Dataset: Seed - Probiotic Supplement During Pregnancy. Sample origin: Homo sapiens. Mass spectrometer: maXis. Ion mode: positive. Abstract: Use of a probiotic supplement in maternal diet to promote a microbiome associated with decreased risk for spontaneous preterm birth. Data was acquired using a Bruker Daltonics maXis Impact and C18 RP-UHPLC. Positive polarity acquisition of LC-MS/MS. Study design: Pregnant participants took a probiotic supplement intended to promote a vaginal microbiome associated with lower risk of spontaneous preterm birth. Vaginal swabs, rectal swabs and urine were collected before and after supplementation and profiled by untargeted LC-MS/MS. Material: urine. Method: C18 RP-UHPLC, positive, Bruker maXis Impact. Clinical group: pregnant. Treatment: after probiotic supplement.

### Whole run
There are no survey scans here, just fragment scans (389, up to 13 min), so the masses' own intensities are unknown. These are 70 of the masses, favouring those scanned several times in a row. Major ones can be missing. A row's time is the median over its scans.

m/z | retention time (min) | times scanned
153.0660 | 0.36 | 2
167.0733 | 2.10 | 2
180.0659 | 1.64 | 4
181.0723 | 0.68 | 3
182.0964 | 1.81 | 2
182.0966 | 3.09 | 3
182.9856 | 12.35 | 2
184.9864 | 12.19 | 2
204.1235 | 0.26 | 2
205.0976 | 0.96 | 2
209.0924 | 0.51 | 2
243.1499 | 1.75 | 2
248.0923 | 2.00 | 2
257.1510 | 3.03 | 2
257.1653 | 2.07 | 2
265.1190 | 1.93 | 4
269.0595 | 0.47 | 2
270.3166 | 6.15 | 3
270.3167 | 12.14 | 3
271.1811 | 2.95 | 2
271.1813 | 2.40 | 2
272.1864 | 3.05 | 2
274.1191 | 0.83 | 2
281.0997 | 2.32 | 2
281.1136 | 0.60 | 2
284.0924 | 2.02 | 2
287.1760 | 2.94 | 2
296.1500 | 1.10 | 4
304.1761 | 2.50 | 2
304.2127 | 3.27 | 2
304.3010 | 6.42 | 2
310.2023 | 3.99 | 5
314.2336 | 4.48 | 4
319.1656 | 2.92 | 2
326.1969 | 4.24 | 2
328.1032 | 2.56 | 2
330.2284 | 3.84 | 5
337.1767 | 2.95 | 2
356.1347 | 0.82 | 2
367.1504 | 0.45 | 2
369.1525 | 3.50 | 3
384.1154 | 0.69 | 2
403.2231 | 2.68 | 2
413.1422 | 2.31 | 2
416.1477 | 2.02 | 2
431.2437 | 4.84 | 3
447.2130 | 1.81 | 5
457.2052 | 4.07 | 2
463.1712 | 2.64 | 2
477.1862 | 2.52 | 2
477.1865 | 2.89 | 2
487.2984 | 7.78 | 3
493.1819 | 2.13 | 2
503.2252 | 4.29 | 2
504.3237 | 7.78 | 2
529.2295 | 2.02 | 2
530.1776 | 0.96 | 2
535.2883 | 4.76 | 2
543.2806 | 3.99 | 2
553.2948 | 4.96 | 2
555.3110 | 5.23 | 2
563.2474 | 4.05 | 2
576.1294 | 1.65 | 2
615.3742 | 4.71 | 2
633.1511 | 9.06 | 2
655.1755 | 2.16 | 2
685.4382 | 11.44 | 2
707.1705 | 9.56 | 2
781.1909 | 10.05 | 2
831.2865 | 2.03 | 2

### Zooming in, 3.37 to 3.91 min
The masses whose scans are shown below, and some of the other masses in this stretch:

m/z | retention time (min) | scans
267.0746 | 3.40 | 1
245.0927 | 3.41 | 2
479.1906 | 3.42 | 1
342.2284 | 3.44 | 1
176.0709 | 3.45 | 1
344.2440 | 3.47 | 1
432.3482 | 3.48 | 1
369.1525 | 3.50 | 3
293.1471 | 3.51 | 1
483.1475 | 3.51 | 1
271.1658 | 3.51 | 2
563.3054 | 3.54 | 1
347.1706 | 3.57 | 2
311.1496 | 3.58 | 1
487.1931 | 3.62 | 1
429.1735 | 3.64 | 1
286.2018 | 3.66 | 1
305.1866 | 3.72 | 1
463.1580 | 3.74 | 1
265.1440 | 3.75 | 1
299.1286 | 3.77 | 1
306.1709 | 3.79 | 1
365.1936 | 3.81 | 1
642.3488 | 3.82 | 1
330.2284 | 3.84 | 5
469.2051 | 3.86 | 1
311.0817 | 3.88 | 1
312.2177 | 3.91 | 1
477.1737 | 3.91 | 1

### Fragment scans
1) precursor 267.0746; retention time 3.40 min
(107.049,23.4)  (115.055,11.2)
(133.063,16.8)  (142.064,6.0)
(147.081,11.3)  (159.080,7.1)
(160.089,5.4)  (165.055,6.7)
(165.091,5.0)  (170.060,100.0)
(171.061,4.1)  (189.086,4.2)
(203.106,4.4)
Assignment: Ion formula probably C13H12N2NaO3+. (p = 0.78).
Structure candidates for C13H12N2O3 [M+Na]+, most likely first:
- 15% 2-[3-(1H-indol-2-yl)prop-2-enoylamino]acetic acid, O=C(O)CNC(=O)C=Cc1cc2ccccc2[nH]1
- 5% Indolyl-3-acryloylglycine, O=C(O)CNC(=O)C=Cc1c[nH]c2ccccc12
- 80% not listed
Peaks:
- 170.060 C11H8NO+ (C2H4NNaO2 lost)
- 165.055 C9H9O3+ (C4H3N2Na lost)
- 159.080 C11H11O+ (C2HN2NaO2 lost)
- 147.081 C10H11O+ (C3HN2NaO2 lost)
- 142.064 C10H8N+ (C3H4NNaO3 lost)
- 115.055 C9H7+ (C4H5N2NaO3 lost)
- 107.049 C7H7O+ (C6H5N2NaO2 lost)

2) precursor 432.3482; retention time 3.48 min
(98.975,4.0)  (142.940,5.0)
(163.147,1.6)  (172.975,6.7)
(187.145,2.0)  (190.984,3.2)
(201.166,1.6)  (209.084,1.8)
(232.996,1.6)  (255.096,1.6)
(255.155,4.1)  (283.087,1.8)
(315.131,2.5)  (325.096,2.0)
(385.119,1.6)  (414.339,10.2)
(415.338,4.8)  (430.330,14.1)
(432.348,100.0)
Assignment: Ion formula probably C27H46NO3+.

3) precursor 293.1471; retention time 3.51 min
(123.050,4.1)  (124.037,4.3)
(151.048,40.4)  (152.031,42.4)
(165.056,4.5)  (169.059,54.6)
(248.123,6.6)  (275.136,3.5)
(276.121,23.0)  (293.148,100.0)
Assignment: Ion formula C13H22N2NaO4+; adduct and structure open. (p = 1.00).
Peaks:
- 293.148 precursor
- 276.121 C13H19NNaO4+ (NH3 lost)
- 275.136 C13H20N2NaO3+ (H2O lost)
- 152.031 C5H7NNaO3+ (C8H15NO lost)
- 151.048 C5H8N2NaO2+ (C8H14O2 lost)
- 124.037 C4H7NNaO2+ (C9H15NO2 lost)

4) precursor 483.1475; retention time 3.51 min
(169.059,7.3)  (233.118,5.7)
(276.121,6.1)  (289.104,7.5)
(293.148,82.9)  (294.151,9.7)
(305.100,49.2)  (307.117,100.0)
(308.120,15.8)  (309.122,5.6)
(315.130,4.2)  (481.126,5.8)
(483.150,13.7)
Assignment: Ion formula probably C20H28NaO12+. (p = 0.70).
Peaks:
- 483.150 precursor
- 307.117 C16H19O6+ (C4H9NaO6 lost)
- 305.100 C14H18NaO6+ (C6H10O6 lost)
- 289.104 C14H18NaO5+ (C6H10O7 lost)

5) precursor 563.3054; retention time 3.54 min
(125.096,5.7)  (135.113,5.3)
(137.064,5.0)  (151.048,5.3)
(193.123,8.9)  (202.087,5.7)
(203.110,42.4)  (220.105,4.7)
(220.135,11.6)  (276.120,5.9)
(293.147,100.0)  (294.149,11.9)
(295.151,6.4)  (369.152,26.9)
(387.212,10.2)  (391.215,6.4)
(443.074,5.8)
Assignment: Ion formula probably C26H44N4NaO8+. (p = 0.65).
Peaks:
- 391.215 C14H32N4NaO7+ (C12H12O lost)
- 369.152 C16H26NaO8+ (C10H18N4 lost)
- 293.147 C13H22N2NaO4+
- 276.120 C13H19NNaO4+
- 220.105 C9H15N3NaO2+
- 203.110 C5H16N4NaO3+
- 193.123 C12H17O2+
- 151.048 C5H8N2NaO2+
- 125.096 C8H13O+

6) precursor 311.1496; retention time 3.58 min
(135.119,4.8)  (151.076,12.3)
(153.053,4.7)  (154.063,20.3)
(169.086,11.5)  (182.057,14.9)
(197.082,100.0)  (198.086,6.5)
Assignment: Ion formula C16H23O6+; adduct and structure open. This scan alone may not settle the call.

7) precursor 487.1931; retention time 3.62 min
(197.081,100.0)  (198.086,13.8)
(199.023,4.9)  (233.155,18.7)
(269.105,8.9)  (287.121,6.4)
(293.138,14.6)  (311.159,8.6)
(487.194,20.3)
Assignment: Tentatively 16-Glucuronide-estriol, CC12CCC3c4ccc(O)cc4CCC3C1CC(OC1OC(C(=O)O)C(O)C(O)C1O)C2O or a related isomer (C24H32O9, [M+Na]+). (p = 0.57).
Peaks:
- 487.194 precursor
- 293.138 C16H21O5+ (C8H11NaO4 lost)
- 199.023 C8H7O6+
- 197.081 C10H13O4+

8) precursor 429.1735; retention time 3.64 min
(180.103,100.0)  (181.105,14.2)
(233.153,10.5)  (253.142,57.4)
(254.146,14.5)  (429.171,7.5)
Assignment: Ion formula C18H30NaO10+; adduct and structure open. This scan alone may not settle the call. Much of the strong signal is not assigned to this ion.

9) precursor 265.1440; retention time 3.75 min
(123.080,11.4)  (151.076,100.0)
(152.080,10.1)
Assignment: [M+H]+ of C15H20O4; best candidate, uncertain: Gamma-CEHC, Cc1c(O)cc2c(c1C)OC(C)(CCC(=O)O)CC2. (p = 0.59). Likely class: Benzopyrans.
Structure candidates for C15H20O4 [M+H]+, most likely first:
- 59% Gamma-CEHC, Cc1c(O)cc2c(c1C)OC(C)(CCC(=O)O)CC2
- 5% Cc1cc2c(c(C)c1O)CC(CC(=O)O)C(C)(C)O2
- 4% Cc1cc2c(c(C)c1O)CCC(C)(CCC(=O)O)O2
- 3% Cc1cc(O)c(C)c2c1OC(C)(CCC(=O)O)CC2
- 29% not listed
Peaks:
- 151.076 C9H11O2+ (C6H10O2 lost)
- 123.080 C8H11O+ (C7H10O3 lost)

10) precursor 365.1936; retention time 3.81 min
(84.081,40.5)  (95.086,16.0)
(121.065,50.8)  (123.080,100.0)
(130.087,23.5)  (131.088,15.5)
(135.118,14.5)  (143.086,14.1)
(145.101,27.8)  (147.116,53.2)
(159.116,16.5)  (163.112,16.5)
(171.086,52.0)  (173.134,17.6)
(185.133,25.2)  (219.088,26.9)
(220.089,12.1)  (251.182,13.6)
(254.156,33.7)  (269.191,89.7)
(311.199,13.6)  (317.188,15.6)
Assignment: Ion formula probably C16H33N2O3S2+. (p = 0.58).
Structure candidates for C16H32N2O3S2 [M+H]+, most likely first:
- 12% CSCCC(CCCCC(=O)NCCCCC(N)C(=O)O)SC (in silico)
- 88% not listed
Peaks:
- 317.188 C15H29N2O3S+ (CH4S lost)
- 254.156 C14H24NOS+
- 185.133 C14H17+
- 163.112 C11H15O+
- 159.116 C12H15+
- 147.116 C11H15+
- 145.101 C11H13+
- 143.086 C11H11+
- 131.088 C7H15S+
- 130.087 C6H12NO2+
- 123.080 C8H11O+
- 121.065 C8H9O+
- 95.086 C7H11+
- 84.081 C5H10N+

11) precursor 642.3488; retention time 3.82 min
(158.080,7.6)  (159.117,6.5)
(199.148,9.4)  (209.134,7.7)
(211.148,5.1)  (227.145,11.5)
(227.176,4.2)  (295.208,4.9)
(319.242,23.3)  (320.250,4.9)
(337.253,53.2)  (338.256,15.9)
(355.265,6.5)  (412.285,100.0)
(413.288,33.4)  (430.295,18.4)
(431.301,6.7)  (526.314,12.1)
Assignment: Tentatively CC(CCC(=O)NCC(=O)O)C1CCC2C3C(O)CC4CC(OC5OC(C(=O)O)C(O)C(O)C5O)CCC4(C)C3CC(O)C12C or a related isomer (C32H51NO12, [M+H]+). (p = 0.52). Likely class: Steroids and steroid derivatives.
Structure candidates for C32H51NO12 [M+H]+, most likely first:
- 18% CC(CCC(=O)NCC(=O)O)C1CCC2C3C(O)CC4CC(OC5OC(C(=O)O)C(O)C(O)C5O)CCC4(C)C3CC(O)C12C
- 4% CC(CCC(=O)NCC(=O)O)C1CCC2C3CCC4CC(OC5OC(C(=O)O)C(O)C(O)C5O)CC(O)C4(C)C3CC(O)C12C
- 3% CC(CCC(=O)NCC(=O)O)C1CCC2C3C(O)CC4CC(O)CCC4(C)C3CC(OC3OC(C(=O)O)C(O)C(O)C3O)C12C (in silico)
- 75% not listed
Peaks:
- 526.314 C31H44NO6+
- 430.295 C26H40NO4+
- 412.285 C26H38NO3+
- 337.253 C24H33O+
- 319.242 C24H31+
- 211.148 C16H19+
- 199.148 C15H19+
- 159.117 C12H15+
- 158.080 C7H12NO3+

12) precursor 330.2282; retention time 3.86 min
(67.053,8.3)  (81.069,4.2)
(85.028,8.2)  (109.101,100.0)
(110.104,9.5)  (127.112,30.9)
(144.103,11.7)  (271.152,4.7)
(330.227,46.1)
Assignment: C17H32NO5+; most likely C17H31NO5 as [M+H]+. No structure assigned. (p = 0.88).
Peaks:
- 330.227 precursor
- 144.103 C7H14NO2+ (C10H18O3 lost)
- 127.112 C8H15O+
- 109.101 C8H13+
- 85.028 C4H5O2+
- 81.069 C6H9+
- 67.053 C5H7+

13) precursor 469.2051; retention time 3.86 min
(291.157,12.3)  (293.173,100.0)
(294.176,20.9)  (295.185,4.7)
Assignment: Ion formula probably C21H34NaO10+. (p = 0.67).
Peaks:
- 293.173 C17H25O4+ (C4H9NaO6 lost)
- 291.157 C15H24NaO4+ (C6H10O6 lost)

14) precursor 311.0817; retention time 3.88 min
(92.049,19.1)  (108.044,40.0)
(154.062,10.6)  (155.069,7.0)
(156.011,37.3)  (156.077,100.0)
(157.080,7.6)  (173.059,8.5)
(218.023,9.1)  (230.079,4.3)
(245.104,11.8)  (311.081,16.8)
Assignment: Likely Sulfadimethoxine, COc1cc(NS(=O)(=O)c2ccc(N)cc2)nc(OC)n1 (C12H14N4O4S, [M+H]+). (p = 0.79). Likely class: Benzene and substituted derivatives.
Structure candidates for C12H14N4O4S [M+H]+, most likely first:
- 79% Sulfadimethoxine, COc1cc(NS(=O)(=O)c2ccc(N)cc2)nc(OC)n1
- 9% sulphamoprine, COc1cc(OC)nc(NS(=O)(=O)c2ccc(N)cc2)n1
- 5% Sulfadoxine, COc1ncnc(NS(=O)(=O)c2ccc(N)cc2)c1OC
- 7% not listed
Peaks:
- 311.081 precursor
- 245.104 C12H13N4O2+ (H2O2S lost)
- 218.023 C6H8N3O4S+ from *S(=O)(=O)Nc1cc(OC)nc(OC)n1
- 156.077 C6H10N3O2+ from *Nc1cc(OC)nc(OC)n1
- 156.011 C6H6NO2S+ from *S(=O)(=O)c1ccc(N)cc1
- 154.062 C6H8N3O2+ from *Nc1cc(OC)nc(OC)n1
- 108.044 C6H6NO+
- 92.049 C6H6N+ from *c1ccc(N)cc1

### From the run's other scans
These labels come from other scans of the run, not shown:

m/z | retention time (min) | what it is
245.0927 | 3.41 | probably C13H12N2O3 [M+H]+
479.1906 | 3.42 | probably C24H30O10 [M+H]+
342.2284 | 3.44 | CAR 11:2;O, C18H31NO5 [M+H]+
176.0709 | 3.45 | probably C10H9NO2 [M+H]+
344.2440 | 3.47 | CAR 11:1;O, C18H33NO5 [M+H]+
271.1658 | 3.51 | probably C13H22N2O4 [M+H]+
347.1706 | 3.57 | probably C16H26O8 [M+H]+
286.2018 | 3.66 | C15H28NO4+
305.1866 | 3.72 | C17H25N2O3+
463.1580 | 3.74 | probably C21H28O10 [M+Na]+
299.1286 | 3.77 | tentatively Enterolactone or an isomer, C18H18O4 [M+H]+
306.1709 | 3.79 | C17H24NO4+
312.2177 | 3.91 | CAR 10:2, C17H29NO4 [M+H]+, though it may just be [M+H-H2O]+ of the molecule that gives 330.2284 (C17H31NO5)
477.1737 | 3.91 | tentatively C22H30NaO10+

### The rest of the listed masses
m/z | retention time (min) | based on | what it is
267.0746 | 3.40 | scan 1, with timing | probably [M+Na]+ of the molecule that gives 245.0927 (C13H12N2O3)
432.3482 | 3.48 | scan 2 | tentatively C27H46NO3+
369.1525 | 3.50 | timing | probably [M+Na]+ of the molecule that gives 347.1706 (C16H26O8)
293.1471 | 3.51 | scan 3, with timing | probably [M+Na]+ of the molecule that gives 271.1658 (C13H22N2O4)
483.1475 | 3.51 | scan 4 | tentatively C20H28NaO12+
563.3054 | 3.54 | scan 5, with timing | probably [2M+Na]+ of the molecule that gives 271.1658 (C13H22N2O4)
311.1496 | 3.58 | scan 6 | probably C16H23O6+
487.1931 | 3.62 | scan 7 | tentatively 16-Glucuronide-estriol or an isomer, C24H32O9 [M+Na]+
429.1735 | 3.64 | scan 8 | probably C18H30NaO10+ (the spectrum may be mixed)
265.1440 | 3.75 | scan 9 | tentatively Gamma-CEHC, C15H20O4 [M+H]+
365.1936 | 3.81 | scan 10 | tentatively C16H33N2O3S2+
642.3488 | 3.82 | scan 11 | tentatively CC(CCC(=O)NCC(=O)O)C1CCC2C3C(O)CC4CC(OC5OC(C(=O)O)C(O)C(O)C5O)CCC4(C)C3CC(O)C12C or an isomer, C32H51NO12 [M+H]+
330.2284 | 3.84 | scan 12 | probably C17H31NO5 [M+H]+
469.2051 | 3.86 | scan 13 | tentatively C21H34NaO10+
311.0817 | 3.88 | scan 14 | likely Sulfadimethoxine, C12H14N4O4S [M+H]+, often an added standard

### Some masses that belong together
- At 3.41 min, 2 masses probably come from one molecule, C13H12N2O3: 245.0927 [M+H]+ and 267.0746 [M+Na]+.
- At 3.51 min, 3 masses probably come from one molecule, C13H22N2O4: 271.1658 [M+H]+, 293.1471 [M+Na]+ and 563.3054 [2M+Na]+.
- At 3.57 min, 2 masses probably come from one molecule, C16H26O8: 347.1706 [M+H]+ and 369.1525 [M+Na]+.